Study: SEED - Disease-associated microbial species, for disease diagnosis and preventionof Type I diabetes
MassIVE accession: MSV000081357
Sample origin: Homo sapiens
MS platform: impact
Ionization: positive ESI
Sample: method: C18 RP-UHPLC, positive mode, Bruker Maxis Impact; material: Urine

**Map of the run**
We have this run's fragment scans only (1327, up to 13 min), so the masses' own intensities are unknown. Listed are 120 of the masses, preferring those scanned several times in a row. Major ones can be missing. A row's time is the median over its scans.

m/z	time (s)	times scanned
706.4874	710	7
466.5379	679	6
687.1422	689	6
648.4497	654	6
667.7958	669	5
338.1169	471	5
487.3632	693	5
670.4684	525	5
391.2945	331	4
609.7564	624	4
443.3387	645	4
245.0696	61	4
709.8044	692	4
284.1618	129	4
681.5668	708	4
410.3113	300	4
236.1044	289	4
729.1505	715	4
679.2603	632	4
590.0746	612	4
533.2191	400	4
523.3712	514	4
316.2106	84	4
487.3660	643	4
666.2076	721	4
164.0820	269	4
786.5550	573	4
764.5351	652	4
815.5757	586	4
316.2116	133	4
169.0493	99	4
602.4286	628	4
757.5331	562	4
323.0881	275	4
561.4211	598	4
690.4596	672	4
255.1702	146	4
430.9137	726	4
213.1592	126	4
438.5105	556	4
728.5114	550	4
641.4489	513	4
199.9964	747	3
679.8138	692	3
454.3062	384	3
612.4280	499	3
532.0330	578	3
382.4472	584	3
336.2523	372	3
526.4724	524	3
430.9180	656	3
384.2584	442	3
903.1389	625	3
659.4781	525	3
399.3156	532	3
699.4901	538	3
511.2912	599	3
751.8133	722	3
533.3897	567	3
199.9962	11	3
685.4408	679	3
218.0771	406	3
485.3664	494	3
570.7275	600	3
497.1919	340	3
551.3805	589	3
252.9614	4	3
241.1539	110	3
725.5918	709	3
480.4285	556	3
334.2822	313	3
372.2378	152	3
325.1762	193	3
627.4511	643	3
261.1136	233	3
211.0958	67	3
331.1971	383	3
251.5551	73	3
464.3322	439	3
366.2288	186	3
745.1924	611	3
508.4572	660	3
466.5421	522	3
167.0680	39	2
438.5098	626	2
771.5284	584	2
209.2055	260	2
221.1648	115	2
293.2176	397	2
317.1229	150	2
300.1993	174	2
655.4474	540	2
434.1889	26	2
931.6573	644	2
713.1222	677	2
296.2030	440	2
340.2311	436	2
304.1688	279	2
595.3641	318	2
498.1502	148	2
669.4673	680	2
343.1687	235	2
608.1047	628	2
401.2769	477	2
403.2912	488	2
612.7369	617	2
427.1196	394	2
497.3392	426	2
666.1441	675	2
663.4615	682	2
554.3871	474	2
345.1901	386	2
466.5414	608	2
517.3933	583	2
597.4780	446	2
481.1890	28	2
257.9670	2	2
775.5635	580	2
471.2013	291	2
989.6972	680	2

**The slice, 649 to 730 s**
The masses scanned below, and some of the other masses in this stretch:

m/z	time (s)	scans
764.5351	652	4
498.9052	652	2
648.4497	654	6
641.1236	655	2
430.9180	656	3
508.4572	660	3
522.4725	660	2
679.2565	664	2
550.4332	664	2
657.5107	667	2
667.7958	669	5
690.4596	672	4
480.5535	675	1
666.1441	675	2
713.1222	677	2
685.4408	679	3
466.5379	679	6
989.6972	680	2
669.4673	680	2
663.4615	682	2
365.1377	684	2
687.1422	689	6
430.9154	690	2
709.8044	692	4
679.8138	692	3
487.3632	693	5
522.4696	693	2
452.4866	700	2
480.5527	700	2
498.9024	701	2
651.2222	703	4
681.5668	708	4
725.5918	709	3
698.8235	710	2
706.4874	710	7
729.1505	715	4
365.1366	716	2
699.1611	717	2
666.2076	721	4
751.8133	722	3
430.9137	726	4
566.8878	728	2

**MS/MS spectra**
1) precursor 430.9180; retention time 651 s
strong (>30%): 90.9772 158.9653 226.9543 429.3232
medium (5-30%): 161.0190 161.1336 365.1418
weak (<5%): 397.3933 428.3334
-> Reads as inorganic or metal-containing ion. (p = 0.80)

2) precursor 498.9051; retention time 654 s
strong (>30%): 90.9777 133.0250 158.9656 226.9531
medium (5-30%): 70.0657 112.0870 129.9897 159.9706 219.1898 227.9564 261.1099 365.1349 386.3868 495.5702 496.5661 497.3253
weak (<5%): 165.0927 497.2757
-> Reads as salt cluster ion. (p = 0.96)

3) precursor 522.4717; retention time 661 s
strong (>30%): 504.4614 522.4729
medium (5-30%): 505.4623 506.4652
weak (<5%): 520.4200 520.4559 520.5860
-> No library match. Ranked ion formulas (unconfirmed): C36H60NO+, score 0.71; C33H64NOS+, score 0.14. The first would be C36H59NO as [M+H]+. Losses from the precursor: H2O to 504.4614.

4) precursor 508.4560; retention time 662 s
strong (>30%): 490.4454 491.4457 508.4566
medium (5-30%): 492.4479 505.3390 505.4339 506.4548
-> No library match. Ranked ion formulas (unconfirmed): C35H58NO+, score 0.55. The first would be C35H57NO as [M+H]+. Losses from the precursor: H2O to 490.4454.

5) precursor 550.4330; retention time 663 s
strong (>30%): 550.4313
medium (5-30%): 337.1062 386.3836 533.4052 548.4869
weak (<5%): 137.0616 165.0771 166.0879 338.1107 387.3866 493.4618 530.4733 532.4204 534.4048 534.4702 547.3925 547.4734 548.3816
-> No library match. Formula: undetermined. Losses from the precursor: NH3 to 533.4052, H2O to 532.4204.

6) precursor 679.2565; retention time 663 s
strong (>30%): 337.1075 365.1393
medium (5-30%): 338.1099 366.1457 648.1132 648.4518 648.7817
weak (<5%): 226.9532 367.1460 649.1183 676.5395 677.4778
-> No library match. Ranked ion formulas (unconfirmed): C33H43O15+, score 0.16.

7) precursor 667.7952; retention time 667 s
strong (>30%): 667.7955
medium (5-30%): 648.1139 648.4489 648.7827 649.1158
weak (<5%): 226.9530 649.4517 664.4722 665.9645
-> Reads as inorganic or metal-containing ion. This scan alone may not settle the call. (p = 0.70)

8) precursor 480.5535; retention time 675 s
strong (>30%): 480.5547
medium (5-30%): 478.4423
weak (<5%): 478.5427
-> Best ion formula, uncertain: C33H70N+. This scan alone may not settle the call.

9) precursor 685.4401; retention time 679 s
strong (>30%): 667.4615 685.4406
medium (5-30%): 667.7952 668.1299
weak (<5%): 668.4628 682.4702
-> Composition C42H63NaO4P+; not identified further. Another ion of the same compound would help confirm this.

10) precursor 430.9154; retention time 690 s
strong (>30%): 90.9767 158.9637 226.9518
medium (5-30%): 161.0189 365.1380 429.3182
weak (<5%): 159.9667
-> Reads as salt cluster ion. (p = 0.80)

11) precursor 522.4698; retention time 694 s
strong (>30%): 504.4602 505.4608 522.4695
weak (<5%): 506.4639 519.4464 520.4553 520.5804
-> Level 4: C29H65NO4P+.
Peak formulas, by exact mass: m/z 504.4602 C29H63NO3P+ (H2O lost); m/z 522.4695 precursor

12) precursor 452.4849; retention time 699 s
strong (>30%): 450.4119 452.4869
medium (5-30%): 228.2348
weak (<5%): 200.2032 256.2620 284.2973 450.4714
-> Best ion formula, uncertain: C30H62NO+. This scan alone may not settle the call.

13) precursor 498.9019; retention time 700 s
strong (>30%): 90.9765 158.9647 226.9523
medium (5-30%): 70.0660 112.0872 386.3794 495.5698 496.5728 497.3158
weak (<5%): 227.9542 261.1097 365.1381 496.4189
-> Reads as salt cluster ion. (p = 0.96)

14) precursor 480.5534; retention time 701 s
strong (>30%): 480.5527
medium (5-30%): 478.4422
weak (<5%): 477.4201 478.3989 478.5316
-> Best ion formula, uncertain: C33H70N+. This scan alone may not settle the call.

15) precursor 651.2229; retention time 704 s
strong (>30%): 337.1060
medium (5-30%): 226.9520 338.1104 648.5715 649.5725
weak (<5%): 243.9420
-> Composition C36H36NaO10+; not identified further. (p = 0.98)

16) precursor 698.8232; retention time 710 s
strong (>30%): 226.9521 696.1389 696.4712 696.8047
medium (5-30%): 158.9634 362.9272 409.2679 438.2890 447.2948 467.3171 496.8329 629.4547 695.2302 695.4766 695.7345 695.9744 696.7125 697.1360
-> Reads as inorganic or metal-containing ion. This scan alone may not settle the call. (p = 0.60)

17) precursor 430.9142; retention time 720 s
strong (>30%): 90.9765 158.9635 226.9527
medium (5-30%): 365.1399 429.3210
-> Reads as salt cluster ion. (p = 0.80)

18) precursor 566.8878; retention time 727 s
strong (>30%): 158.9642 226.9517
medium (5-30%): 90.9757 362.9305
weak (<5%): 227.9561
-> Reads as salt cluster ion. (p = 0.80)

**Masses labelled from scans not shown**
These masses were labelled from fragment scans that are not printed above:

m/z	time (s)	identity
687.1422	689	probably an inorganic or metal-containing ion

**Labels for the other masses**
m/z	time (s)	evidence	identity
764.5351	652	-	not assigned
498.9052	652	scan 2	probably a salt cluster ion
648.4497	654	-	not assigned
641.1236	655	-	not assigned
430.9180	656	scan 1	probably an inorganic or metal-containing ion
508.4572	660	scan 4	not assigned
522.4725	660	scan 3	not assigned
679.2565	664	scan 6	not assigned
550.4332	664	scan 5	not assigned
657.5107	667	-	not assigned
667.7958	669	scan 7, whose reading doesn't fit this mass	not assigned
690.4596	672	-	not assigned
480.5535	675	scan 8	tentatively C33H70N+
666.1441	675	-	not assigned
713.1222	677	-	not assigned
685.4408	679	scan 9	probably C42H63NaO4P+
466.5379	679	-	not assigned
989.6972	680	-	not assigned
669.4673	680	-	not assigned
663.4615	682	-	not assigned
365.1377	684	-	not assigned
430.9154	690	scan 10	probably a salt cluster ion
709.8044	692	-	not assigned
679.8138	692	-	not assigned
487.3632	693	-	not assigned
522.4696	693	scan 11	C29H65NO4P+
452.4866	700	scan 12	tentatively C30H62NO+
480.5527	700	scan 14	tentatively C33H70N+
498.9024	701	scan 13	probably a salt cluster ion
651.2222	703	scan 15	C36H36NaO10+
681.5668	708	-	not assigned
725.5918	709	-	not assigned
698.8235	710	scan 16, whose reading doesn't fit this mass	not assigned
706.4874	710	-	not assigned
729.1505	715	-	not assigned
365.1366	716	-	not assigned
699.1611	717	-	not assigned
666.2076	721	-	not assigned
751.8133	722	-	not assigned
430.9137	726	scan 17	probably a salt cluster ion
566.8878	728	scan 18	probably a salt cluster ion